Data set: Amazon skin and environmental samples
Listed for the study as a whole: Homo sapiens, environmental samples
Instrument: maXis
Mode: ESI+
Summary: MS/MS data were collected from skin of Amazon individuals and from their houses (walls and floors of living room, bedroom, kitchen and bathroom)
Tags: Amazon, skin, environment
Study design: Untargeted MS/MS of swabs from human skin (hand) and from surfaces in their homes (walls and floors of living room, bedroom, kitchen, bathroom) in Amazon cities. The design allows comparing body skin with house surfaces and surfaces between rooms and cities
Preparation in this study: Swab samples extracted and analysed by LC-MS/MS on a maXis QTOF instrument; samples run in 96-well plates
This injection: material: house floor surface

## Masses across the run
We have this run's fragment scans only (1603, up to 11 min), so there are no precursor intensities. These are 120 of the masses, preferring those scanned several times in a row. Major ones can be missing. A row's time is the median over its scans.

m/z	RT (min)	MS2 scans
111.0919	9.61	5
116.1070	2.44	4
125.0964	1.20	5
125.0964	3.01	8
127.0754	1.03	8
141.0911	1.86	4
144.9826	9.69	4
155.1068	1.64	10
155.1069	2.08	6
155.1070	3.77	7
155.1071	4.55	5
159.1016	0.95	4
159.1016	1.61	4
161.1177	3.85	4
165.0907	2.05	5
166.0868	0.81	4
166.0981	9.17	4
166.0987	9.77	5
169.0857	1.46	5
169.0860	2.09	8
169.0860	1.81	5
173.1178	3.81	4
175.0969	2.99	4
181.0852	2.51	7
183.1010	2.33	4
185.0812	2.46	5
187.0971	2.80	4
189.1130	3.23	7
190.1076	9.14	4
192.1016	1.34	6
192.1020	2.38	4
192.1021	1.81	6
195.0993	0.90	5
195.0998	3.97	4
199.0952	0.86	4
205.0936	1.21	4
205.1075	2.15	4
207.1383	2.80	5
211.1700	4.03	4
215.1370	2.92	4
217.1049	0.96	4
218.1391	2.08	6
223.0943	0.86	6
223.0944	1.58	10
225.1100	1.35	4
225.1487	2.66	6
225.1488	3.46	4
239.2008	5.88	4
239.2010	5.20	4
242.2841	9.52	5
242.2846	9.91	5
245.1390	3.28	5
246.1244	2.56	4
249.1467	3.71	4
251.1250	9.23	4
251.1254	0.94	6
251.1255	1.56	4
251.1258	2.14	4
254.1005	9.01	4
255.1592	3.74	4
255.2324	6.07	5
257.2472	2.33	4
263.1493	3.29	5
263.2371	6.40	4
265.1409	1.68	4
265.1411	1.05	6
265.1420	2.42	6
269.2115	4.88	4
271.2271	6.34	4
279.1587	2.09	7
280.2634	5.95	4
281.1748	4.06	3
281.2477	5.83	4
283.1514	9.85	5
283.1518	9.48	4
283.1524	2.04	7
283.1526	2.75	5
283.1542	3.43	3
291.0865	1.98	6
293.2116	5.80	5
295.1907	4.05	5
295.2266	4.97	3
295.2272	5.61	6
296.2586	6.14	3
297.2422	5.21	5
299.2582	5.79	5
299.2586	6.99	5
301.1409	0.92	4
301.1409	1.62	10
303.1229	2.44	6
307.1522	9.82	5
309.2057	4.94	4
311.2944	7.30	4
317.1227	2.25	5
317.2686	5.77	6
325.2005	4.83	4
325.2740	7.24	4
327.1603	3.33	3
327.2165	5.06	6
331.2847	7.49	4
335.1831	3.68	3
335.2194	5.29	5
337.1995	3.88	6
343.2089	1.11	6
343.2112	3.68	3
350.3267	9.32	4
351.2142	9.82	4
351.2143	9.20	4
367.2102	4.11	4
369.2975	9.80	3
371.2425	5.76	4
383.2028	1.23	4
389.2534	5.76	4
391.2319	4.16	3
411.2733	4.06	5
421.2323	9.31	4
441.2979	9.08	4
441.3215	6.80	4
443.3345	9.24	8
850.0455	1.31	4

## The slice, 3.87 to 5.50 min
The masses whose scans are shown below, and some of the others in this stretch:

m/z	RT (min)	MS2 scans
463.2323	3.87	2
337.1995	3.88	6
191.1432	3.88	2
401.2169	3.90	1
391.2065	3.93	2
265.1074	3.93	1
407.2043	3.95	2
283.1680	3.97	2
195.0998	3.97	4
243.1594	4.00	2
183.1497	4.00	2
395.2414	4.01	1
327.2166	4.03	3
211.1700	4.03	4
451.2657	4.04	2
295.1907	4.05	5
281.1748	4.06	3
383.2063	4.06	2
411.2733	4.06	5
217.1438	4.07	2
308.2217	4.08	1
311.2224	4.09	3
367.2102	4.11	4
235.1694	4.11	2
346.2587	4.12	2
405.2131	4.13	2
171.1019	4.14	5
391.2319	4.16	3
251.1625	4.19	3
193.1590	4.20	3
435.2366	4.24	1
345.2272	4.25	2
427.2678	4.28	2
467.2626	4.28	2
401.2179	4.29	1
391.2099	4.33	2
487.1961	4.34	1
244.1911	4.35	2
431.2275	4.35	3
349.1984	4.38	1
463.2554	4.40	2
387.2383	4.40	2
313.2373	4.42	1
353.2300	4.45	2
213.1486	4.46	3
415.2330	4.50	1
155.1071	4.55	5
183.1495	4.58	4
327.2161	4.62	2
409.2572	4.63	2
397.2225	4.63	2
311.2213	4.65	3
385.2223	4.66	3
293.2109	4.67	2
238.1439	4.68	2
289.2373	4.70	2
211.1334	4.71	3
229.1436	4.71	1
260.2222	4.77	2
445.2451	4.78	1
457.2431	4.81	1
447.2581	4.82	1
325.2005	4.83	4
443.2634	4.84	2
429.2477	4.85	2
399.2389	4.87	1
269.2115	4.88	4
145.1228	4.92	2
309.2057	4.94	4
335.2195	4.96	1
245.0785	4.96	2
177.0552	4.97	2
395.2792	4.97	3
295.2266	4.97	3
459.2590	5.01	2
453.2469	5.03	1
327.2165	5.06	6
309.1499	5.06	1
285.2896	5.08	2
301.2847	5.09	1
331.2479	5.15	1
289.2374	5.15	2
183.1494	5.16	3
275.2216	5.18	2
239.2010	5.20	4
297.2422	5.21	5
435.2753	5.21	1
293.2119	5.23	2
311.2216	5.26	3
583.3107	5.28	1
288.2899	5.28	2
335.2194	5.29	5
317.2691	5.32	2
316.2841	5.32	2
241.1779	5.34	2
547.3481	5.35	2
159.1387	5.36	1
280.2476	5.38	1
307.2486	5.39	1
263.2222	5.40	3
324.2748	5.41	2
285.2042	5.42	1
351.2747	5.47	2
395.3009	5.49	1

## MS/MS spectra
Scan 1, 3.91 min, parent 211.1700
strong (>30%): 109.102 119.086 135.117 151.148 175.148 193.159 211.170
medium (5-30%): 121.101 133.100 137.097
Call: The ion is C13H23O2+. Estimated probability 1.00.
Annotated peaks: 211.170: C13H23O2+ (precursor); 193.159: C13H21O+ (H2O lost); 175.148: C13H19+ (2 H2O lost); 151.148: C11H19+ (C2H4O2 lost); 135.117: C10H15+ (C3H8O2 lost); 133.100: C10H13+; 121.101: C9H13+ (C4H10O2 lost); 109.102: C8H13+

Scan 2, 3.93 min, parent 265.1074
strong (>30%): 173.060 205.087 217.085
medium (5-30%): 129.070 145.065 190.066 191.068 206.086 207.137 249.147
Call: The ion is C14H17O5+. Estimated probability 0.94.
Annotated peaks: 217.085: C13H13O3+ (CH4O2 lost); 205.087: C12H13O3+ (C2H4O2 lost); 173.060: C11H9O2+ (C3H8O3 lost); 145.065: C10H9O+; 129.070: C10H9+

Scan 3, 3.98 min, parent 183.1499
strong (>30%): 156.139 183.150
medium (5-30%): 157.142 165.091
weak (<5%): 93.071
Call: Ion C10H19N2O+, likely [M+H]+ of C10H18N2O; structure open. Estimated probability 0.93.
Annotated peaks: 183.150: C10H19N2O+ (precursor); 156.139: C9H18NO+ (HCN lost)

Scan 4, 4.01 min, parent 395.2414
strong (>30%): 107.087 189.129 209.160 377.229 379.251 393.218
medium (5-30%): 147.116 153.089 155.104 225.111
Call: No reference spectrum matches. No formula scored well. Precursor loses H2O to 377.229. Fragments with one fitting formula: 147.116 C11H15+.

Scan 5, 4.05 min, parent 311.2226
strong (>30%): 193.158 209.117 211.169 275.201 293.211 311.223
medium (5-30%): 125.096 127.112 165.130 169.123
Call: The ion is C18H31O4+. Estimated probability 0.99.
Annotated peaks: 311.223: C18H31O4+ (precursor); 293.211: C18H29O3+ (H2O lost); 275.201: C18H27O2+ (2 H2O lost); 211.169: C13H23O2+; 209.117: C12H17O3+; 193.158: C13H21O+; 169.123: C10H17O2+; 127.112: C8H15O+; 125.096: C8H13O+

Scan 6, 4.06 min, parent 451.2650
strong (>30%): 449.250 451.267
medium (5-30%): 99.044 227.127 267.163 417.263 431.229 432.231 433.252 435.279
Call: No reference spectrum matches. No formula scored well. Precursor loses H2O to 433.252.

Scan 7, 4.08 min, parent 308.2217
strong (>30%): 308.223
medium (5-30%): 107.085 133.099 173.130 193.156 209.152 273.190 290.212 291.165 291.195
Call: The ion is C18H30NO3+.

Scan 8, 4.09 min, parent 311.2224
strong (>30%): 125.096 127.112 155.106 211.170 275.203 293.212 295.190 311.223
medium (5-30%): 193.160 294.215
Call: The ion is C18H31O4+. Estimated probability 0.99.
Annotated peaks: 311.223: C18H31O4+ (precursor); 295.190: C17H27O4+ (CH4 lost); 293.212: C18H29O3+ (H2O lost); 211.170: C13H23O2+; 155.106: C9H15O2+; 127.112: C8H15O+; 125.096: C8H13O+

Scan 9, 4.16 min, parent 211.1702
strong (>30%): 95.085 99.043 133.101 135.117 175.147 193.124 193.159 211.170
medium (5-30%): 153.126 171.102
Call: The ion is C13H23O2+. Estimated probability 0.93.
Annotated peaks: 211.170: C13H23O2+ (precursor); 193.159: C13H21O+ (H2O lost); 175.147: C13H19+ (2 H2O lost); 135.117: C10H15+ (C3H8O2 lost); 133.101: C10H13+; 95.085: C7H11+
Candidates for C13H22O2 [M+H]+, with the chance of each: CC1CCC2COC(=O)CCC2(C)C1C (0.11); Octahydro-2,5,5,8a-tetramethyl-7H-1-benzopyran-7-one, CC1CCC2C(C)(C)CC(=O)CC2(C)O1 (0.06); 2,6,6,10-tetramethyl-1-oxaspiro[4.5]dec-9-en-7-ol, CC1=CCC(O)C(C)(C)C12CCC(C)O2 (0.03); none of these (0.80)

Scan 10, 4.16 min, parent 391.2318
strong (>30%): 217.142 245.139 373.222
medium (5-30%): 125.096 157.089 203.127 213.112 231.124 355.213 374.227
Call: Tentative composition C19H35O8+.
Annotated peaks: 373.222: C19H33O7+ (H2O lost); 355.213: C19H31O6+ (2 H2O lost); 245.139: C12H21O5+; 231.124: C11H19O5+; 213.112: C11H17O4+; 203.127: C10H19O4+; 125.096: C8H13O+

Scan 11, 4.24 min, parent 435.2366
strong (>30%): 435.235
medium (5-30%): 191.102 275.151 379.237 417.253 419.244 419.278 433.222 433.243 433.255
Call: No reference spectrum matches. No formula scored well.

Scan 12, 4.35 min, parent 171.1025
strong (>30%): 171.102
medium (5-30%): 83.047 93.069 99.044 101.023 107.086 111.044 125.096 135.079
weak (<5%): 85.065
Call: Ion C9H15O3+, likely [M+H]+ of C9H14O3; structure open. Estimated probability 0.93.
Annotated peaks: 171.102: C9H15O3+ (precursor); 125.096: C8H13O+ (CH2O2 lost); 111.044: C6H7O2+ (C3H8O lost); 107.086: C8H11+ (CH2O2 + H2O lost); 101.023: C4H5O3+ (C5H10 lost); 99.044: C5H7O2+ (C4H8O lost); 93.069: C7H9+ (C2H6O3 lost); 85.065: C5H9O+ (C4H6O2 lost)

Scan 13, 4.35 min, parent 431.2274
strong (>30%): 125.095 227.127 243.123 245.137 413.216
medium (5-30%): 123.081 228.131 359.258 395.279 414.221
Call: Ion C21H35O9+, likely [M+H]+ of C21H34O9; structure open. Estimated probability 0.81.
Annotated peaks: 413.216: C21H33O8+ (H2O lost); 243.123: C12H19O5+; 227.127: C12H19O4+; 123.081: C8H11O+

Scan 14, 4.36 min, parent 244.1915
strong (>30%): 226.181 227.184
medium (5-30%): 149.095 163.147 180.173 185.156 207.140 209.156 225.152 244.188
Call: Ion C13H26NO3+, likely [M+H]+ of C13H25NO3; structure open. Estimated probability 0.91.
Annotated peaks: 244.188: C13H26NO3+ (precursor); 226.181: C13H24NO2+ (H2O lost); 163.147: C12H19+; 149.095: C10H13O+
Candidates for C13H25NO3 [M+H]+, with the chance of each: N-Undecanoylglycine, CCCCCCCCCCC(=O)NCC(=O)O (0.34); none of these (0.66)

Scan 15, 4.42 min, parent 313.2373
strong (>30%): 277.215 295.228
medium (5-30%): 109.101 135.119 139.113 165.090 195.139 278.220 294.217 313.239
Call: The ion is C18H33O4+. Estimated probability 0.97.
Annotated peaks: 313.239: C18H33O4+ (precursor); 295.228: C18H31O3+ (H2O lost); 277.215: C18H29O2+ (2 H2O lost); 195.139: C12H19O2+; 165.090: C10H13O2+; 109.101: C8H13+

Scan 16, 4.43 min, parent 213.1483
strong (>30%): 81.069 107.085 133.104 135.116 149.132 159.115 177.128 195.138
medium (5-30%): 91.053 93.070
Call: The ion is C12H21O3+. Estimated probability 0.99.
Annotated peaks: 195.138: C12H19O2+ (H2O lost); 177.128: C12H17O+ (2 H2O lost); 149.132: C11H17+ (CH2O2 + H2O lost); 135.116: C10H15+ (C2H6O3 lost); 107.085: C8H11+; 93.070: C7H9+; 81.069: C6H9+

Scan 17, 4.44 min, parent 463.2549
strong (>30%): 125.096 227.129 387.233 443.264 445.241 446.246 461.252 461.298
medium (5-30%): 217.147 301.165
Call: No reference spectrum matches. No formula scored well.

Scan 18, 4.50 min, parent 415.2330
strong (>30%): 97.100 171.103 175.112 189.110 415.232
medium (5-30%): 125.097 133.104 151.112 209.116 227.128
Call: Tentative composition C21H35O8+. This ion alone may not settle the call. Estimated probability 0.82.
Annotated peaks: 415.232: C21H35O8+ (precursor); 227.128: C12H19O4+; 209.116: C12H17O3+; 175.112: C12H15O+; 151.112: C10H15O+; 125.097: C8H13O+; 97.100: C7H13+

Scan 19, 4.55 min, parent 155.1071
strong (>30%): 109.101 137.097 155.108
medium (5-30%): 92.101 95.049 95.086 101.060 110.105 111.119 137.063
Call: Ion C9H15O2+, likely [M+H]+ of C9H14O2; structure open. Estimated probability 0.94.
Annotated peaks: 155.108: C9H15O2+ (precursor); 137.097: C9H13O+ (H2O lost); 109.101: C8H13+ (CH2O2 lost); 101.060: C5H9O2+ (C4H6 lost); 95.086: C7H11+ (C2H4O2 lost); 95.049: C6H7O+ (C3H8O lost)
Candidates for C9H14O2 [M+H]+, with the chance of each: 2-nonen-4-olide, CCCCCC1C=CC(=O)O1 (0.43); 2-butan-2-yl-2,3-dihydropyran-6-one, CCC(C)C1CC=CC(=O)O1 (0.05); 2-butyl-3-methyl-2H-furan-5-one, CCCCC1OC(=O)C=C1C (0.03); none of these (0.49)

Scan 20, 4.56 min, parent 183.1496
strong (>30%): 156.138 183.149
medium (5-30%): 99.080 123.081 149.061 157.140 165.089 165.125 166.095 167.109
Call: Ion C10H19N2O+, likely [M+H]+ of C10H18N2O; structure open. Estimated probability 0.91.
Annotated peaks: 183.149: C10H19N2O+ (precursor); 156.138: C9H18NO+ (HCN lost); 123.081: C8H11O+ (C2H8N2 lost); 99.080: C6H11O+ (C4H8N2 lost)

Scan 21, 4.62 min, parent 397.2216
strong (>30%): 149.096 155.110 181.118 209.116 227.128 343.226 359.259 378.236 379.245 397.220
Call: Tentative composition C21H33O7+. A better scan would help confirm this. Some main peaks are unassigned, so the spectrum may be mixed.

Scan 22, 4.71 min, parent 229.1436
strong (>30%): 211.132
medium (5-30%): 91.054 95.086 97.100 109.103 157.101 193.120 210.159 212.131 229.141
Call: The ion is C12H21O4+. Estimated probability 0.95.
Annotated peaks: 229.141: C12H21O4+ (precursor); 211.132: C12H19O3+ (H2O lost); 157.101: C12H13+; 97.100: C7H13+; 95.086: C7H11+; 91.054: C7H7+

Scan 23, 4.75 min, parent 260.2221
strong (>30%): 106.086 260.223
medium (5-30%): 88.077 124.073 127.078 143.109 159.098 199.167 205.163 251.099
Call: Ion C14H30NO3+, likely [M+H]+ of C14H29NO3; structure open.

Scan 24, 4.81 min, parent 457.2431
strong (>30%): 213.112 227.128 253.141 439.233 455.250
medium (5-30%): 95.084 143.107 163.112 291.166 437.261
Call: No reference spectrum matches. Tentative formulas, best first: C22H34N4NaO5+, score 0.08. Precursor loses H2O to 439.233.

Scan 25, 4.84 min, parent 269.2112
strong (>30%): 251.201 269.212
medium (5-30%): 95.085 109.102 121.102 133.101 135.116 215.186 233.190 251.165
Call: The ion is C16H29O3+. A better scan would help confirm this. Estimated probability 0.98.
Annotated peaks: 269.212: C16H29O3+ (precursor); 251.201: C16H27O2+ (H2O lost); 233.190: C16H25O+ (2 H2O lost); 135.116: C10H15+; 133.101: C10H13+; 109.102: C8H13+; 95.085: C7H11+

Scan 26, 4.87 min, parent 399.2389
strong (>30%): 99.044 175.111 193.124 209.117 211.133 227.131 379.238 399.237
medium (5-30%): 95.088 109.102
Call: Tentative composition C21H35O7+.

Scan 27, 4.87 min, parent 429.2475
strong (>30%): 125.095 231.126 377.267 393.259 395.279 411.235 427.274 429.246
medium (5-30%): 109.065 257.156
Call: Tentative composition C22H37O8+. The call may need more than this one scan.

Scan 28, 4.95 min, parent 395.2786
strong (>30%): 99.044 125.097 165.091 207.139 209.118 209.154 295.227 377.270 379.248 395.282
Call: Tentative composition C23H39O5+. Estimated probability 0.57.
Annotated peaks: 395.282: C23H39O5+ (precursor); 379.248: C22H35O5+ (CH4 lost); 377.270: C23H37O4+ (H2O lost); 295.227: C18H31O3+; 209.154: C13H21O2+; 209.118: C12H17O3+; 207.139: C13H19O2+; 165.091: C10H13O2+; 99.044: C5H7O2+

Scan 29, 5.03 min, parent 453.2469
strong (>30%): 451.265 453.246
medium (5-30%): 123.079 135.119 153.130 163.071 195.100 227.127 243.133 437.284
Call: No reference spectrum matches. No formula scored well.

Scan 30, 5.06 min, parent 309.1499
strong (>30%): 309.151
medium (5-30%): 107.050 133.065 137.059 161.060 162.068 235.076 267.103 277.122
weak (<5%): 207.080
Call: The ion is C20H21O3+. Estimated probability 0.98.
Annotated peaks: 309.151: C20H21O3+ (precursor); 277.122: C19H17O2+ (CH4O lost); 267.103: C17H15O3+ (C3H6 lost); 235.076: C16H11O2+ (C4H10O lost); 207.080: C15H11O+; 162.068: C10H10O2+•; 161.060: C10H9O2+; 137.059: C8H9O2+; 133.065: C9H9O+; 107.050: C7H7O+

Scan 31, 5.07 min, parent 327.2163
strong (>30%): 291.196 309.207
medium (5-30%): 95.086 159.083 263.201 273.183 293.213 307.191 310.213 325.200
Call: The ion is C18H31O5+. Estimated probability 0.92.
Annotated peaks: 310.213: C18H30O4+•; 309.207: C18H29O4+ (H2O lost); 291.196: C18H27O3+ (2 H2O lost); 273.183: C18H25O2+ (3 H2O lost); 263.201: C17H27O2+ (CH2O2 + H2O lost); 95.086: C7H11+

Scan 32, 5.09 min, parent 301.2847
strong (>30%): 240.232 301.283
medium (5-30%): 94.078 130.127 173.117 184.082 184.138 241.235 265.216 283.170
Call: Tentative composition C17H37N2O2+. Estimated probability 0.60.
Annotated peaks: 301.283: C17H37N2O2+ (precursor); 240.232: C15H30NO+ (C2H7NO lost)
Candidates for C17H36N2O2 [M+H]+, with the chance of each: lauramidopropyl dimethylamine oxide, CCCCCCCCCCCC(=O)NCCC[N+](C)(C)[O-] (0.38); N-[3-(2-hydroxyethylamino)propyl]dodecanamide, CCCCCCCCCCCC(=O)NCCCNCCO (0.04); none of these (0.58)

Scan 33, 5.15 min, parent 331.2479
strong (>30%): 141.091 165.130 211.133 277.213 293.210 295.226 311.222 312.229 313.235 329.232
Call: Tentative composition C18H35O5+.

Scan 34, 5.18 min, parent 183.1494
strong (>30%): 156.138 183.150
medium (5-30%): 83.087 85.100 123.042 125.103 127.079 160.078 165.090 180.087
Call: Ion C10H19N2O+, likely [M+H]+ of C10H18N2O; structure open. Estimated probability 0.91.
Annotated peaks: 183.150: C10H19N2O+ (precursor); 156.138: C9H18NO+ (HCN lost)

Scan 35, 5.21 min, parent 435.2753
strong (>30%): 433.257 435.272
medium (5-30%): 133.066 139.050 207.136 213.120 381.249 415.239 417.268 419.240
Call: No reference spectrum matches. No formula scored well. Fragments with one fitting formula: 139.050 C6H7N2O2+.

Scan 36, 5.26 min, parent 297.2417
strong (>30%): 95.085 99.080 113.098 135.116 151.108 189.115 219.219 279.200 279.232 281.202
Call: Tentative composition C18H33O3+. Some main peaks are unassigned, so the spectrum may be mixed.

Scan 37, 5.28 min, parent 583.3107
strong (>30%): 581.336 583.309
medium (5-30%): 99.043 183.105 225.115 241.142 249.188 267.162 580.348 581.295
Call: Tentative composition C28H48NaO11+. This ion alone may not settle the call.

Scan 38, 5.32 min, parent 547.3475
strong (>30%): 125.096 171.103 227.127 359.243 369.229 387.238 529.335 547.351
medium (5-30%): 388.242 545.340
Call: Tentative composition C28H51O10+.
Annotated peaks: 547.351: C28H51O10+ (precursor); 529.335: C28H49O9+ (H2O lost); 387.238: C20H35O7+; 369.229: C20H33O6+; 359.243: C19H35O6+; 227.127: C12H19O4+; 171.103: C9H15O3+; 125.096: C8H13O+

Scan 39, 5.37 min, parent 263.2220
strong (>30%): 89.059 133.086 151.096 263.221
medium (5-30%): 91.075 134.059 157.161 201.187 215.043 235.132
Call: Ion C14H31O4+, likely [M+H]+ of C14H30O4; structure open. Estimated probability 0.92.
Annotated peaks: 263.221: C14H31O4+ (precursor); 151.096: C6H15O4+; 91.075: C4H11O2+
Candidates for C14H30O4 [M+H]+, with the chance of each: 2-[2-(2-octoxyethoxy)ethoxy]ethanol, CCCCCCCCOCCOCCOCCO (0.45); 2-[2-[2-(2-ethylhexoxy)ethoxy]ethoxy]ethanol, CCCCC(CC)COCCOCCOCCO (0.04); none of these (0.51)

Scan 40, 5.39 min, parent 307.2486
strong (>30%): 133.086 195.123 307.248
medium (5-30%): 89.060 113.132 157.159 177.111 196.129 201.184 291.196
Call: Tentatively CCCCCCCCOCCOCCOCCOCCO (C16H34O5, [M+H]+). Estimated probability 0.54. Likely class: Organooxygen compounds.
Annotated peaks: 307.248: C16H35O5+ (precursor); 201.184: C12H25O2+; 195.123: C8H19O5+; 177.111: C8H17O4+; 157.159: C10H21O+; 133.086: C6H13O3+; 113.132: C8H17+; 89.060: C4H9O2+
Candidates for C16H34O5 [M+H]+, with the chance of each: CCCCCCCCOCCOCCOCCOCCO (0.54); none of these (0.46)

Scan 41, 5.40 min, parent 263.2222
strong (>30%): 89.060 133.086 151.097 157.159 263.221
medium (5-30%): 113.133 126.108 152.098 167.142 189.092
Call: Ion C14H31O4+, likely [M+H]+ of C14H30O4; structure open. Estimated probability 0.93. Likely class: Organooxygen compounds.
Annotated peaks: 263.221: C14H31O4+ (precursor); 157.159: C10H21O+; 151.097: C6H15O4+; 113.133: C8H17+
Candidates for C14H30O4 [M+H]+, with the chance of each: 2-[2-(2-octoxyethoxy)ethoxy]ethanol, CCCCCCCCOCCOCCOCCO (0.41); 2-[2-[2-(2-ethylhexoxy)ethoxy]ethoxy]ethanol, CCCCC(CC)COCCOCCOCCO (0.03); none of these (0.56)

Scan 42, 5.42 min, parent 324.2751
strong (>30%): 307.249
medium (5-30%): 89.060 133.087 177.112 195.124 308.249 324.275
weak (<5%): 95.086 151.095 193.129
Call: Comes out with scan 40, and the two masses fit one molecule, C16H34O5, as [M+H]+ there and [M+NH4]+ here. The ion is then C16H38NO5+.
Annotated peaks: 324.275: C16H38NO5+ (precursor); 307.249: C16H35O5+ (NH3 lost); 195.124: C8H19O5+; 177.112: C8H17O4+; 89.060: C4H9O2+
Candidates for C16H34O5 [M+NH4]+, with the chance of each: CCCCCCCCOCCOCCOCCOCCO (0.47); 2-[2-[2-[2-(6-methylheptoxy)ethoxy]ethoxy]ethoxy]ethanol, CC(C)CCCCCOCCOCCOCCOCCO (0.11); 2-[2-[2-[2-(5-methylheptoxy)ethoxy]ethoxy]ethoxy]ethanol, CCC(C)CCCCOCCOCCOCCOCCO (0.09); 2-[2-[2-[2-(3-methylheptoxy)ethoxy]ethoxy]ethoxy]ethanol, CCCCC(C)CCOCCOCCOCCOCCO (0.06); none of these (0.27)

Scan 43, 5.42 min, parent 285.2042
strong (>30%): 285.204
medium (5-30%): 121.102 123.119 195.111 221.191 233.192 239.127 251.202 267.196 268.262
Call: Appears at about the same time as scan 39, and together they fit one molecule, C14H30O4, as [M+H]+ there and [M+Na]+ here. That would make the ion C14H30NaO4+.

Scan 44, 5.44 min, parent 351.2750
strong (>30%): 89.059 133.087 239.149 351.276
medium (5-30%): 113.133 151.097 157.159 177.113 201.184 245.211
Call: Ion C18H39O6+, likely [M+H]+ of C18H38O6; structure open. Estimated probability 0.99.
Annotated peaks: 351.276: C18H39O6+ (precursor); 245.211: C14H29O3+; 239.149: C10H23O6+; 201.184: C12H25O2+; 177.113: C8H17O4+; 157.159: C10H21O+; 151.097: C6H15O4+; 133.087: C6H13O3+; 113.133: C8H17+; 89.059: C4H9O2+
Candidates for C18H38O6 [M+H]+, with the chance of each: 3,6,9,12,15-Pentaoxatricosan-1-ol, CCCCCCCCOCCOCCOCCOCCOCCO (0.27); none of these (0.73)

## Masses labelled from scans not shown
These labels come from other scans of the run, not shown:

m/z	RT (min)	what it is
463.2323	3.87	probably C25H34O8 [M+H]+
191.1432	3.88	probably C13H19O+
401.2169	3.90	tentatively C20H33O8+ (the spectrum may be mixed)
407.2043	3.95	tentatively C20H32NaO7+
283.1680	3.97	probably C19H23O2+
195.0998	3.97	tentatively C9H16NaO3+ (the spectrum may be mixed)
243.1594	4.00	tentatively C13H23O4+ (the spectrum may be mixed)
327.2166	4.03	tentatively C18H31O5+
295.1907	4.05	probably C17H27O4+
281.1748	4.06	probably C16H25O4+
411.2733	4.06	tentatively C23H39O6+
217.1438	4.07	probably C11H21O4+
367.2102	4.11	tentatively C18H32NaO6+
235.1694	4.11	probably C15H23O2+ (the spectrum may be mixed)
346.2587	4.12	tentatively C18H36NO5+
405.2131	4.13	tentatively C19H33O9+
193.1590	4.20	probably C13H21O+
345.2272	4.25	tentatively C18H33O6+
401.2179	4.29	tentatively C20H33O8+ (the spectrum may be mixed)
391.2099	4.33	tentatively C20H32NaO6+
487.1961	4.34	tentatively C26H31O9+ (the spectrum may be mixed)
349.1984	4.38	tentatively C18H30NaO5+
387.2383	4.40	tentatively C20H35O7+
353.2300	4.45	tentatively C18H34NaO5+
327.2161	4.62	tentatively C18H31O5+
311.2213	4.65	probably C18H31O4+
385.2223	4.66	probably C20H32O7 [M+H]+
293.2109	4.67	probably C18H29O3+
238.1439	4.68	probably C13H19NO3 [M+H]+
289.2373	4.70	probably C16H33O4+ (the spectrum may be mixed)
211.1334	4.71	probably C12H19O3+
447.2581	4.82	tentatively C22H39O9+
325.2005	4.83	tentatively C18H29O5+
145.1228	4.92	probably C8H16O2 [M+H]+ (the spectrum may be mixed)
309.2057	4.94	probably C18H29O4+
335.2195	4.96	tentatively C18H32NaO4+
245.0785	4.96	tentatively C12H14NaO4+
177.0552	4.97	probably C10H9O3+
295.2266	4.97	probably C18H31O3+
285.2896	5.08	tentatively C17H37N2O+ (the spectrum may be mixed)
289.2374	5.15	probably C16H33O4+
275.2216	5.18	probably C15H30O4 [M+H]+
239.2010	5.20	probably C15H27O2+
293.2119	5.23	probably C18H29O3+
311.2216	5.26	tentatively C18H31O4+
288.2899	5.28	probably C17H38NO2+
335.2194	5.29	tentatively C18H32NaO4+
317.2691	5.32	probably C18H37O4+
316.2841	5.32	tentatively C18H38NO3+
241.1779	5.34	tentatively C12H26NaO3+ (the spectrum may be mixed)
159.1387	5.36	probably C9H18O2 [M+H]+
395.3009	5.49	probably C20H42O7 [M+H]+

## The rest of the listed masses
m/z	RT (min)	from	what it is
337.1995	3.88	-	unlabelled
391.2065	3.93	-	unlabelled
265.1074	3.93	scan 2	C14H17O5+
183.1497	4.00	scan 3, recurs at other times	probably C10H18N2O [M+H]+ (perhaps background, or a peak's tail)
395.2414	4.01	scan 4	unlabelled
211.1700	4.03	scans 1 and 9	C13H23O2+
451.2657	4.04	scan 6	unlabelled
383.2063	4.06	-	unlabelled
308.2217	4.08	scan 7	probably C18H30NO3+
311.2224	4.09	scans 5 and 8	C18H31O4+
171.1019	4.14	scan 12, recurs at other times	probably C9H14O3 [M+H]+ (perhaps background, or a peak's tail)
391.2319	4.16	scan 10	tentatively C19H35O8+
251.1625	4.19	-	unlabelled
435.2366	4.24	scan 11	unlabelled
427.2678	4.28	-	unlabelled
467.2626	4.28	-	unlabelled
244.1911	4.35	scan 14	probably C13H25NO3 [M+H]+
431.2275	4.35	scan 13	probably C21H34O9 [M+H]+
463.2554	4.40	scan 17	unlabelled
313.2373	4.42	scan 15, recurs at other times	C18H33O4+ (perhaps background, or a peak's tail)
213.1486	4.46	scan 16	C12H21O3+
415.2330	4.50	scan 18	tentatively C21H35O8+
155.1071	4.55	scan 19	probably C9H14O2 [M+H]+
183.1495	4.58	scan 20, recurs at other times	probably C10H18N2O [M+H]+ (perhaps background, or a peak's tail)
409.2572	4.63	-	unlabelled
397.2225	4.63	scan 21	tentatively C21H33O7+ (the spectrum may be mixed)
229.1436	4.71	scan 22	C12H21O4+
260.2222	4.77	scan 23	probably C14H29NO3 [M+H]+
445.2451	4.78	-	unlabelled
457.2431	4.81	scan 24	unlabelled
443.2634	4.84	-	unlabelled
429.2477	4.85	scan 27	tentatively C22H37O8+
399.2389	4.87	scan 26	tentatively C21H35O7+
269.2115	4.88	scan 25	probably C16H29O3+
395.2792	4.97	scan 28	tentatively C23H39O5+
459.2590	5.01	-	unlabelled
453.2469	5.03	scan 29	unlabelled
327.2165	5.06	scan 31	C18H31O5+
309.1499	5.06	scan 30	C20H21O3+
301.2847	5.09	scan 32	tentatively C17H37N2O2+
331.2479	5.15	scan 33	tentatively C18H35O5+
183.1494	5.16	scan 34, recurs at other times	probably C10H18N2O [M+H]+ (perhaps background, or a peak's tail)
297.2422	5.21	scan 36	tentatively C18H33O3+ (the spectrum may be mixed)
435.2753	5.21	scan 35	unlabelled
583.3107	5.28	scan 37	tentatively C28H48NaO11+
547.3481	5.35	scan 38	tentatively C28H51O10+
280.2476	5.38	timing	probably [M+NH4]+ of the molecule that gives 263.2222 (C14H30O4)
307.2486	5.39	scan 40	tentatively CCCCCCCCOCCOCCOCCOCCO, C16H34O5 [M+H]+, usually a lab contaminant
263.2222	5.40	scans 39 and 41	probably C14H30O4 [M+H]+
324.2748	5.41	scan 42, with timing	probably [M+NH4]+ of the molecule that gives 307.2486 (tentatively CCCCCCCCOCCOCCOCCOCCO), usually a lab contaminant
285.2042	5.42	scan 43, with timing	probably [M+Na]+ of the molecule that gives 263.2222 (C14H30O4)
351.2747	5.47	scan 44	probably C18H38O6 [M+H]+

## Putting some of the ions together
- At 5.39 min, 2 masses probably come from one molecule, tentatively CCCCCCCCOCCOCCOCCOCCO (C16H34O5), usually a lab contaminant: 307.2486 [M+H]+ and 324.2748 [M+NH4]+.
- At 5.40 min, 3 masses probably come from one molecule, C14H30O4: 263.2222 [M+H]+, 285.2042 [M+Na]+ and 280.2476 [M+NH4]+.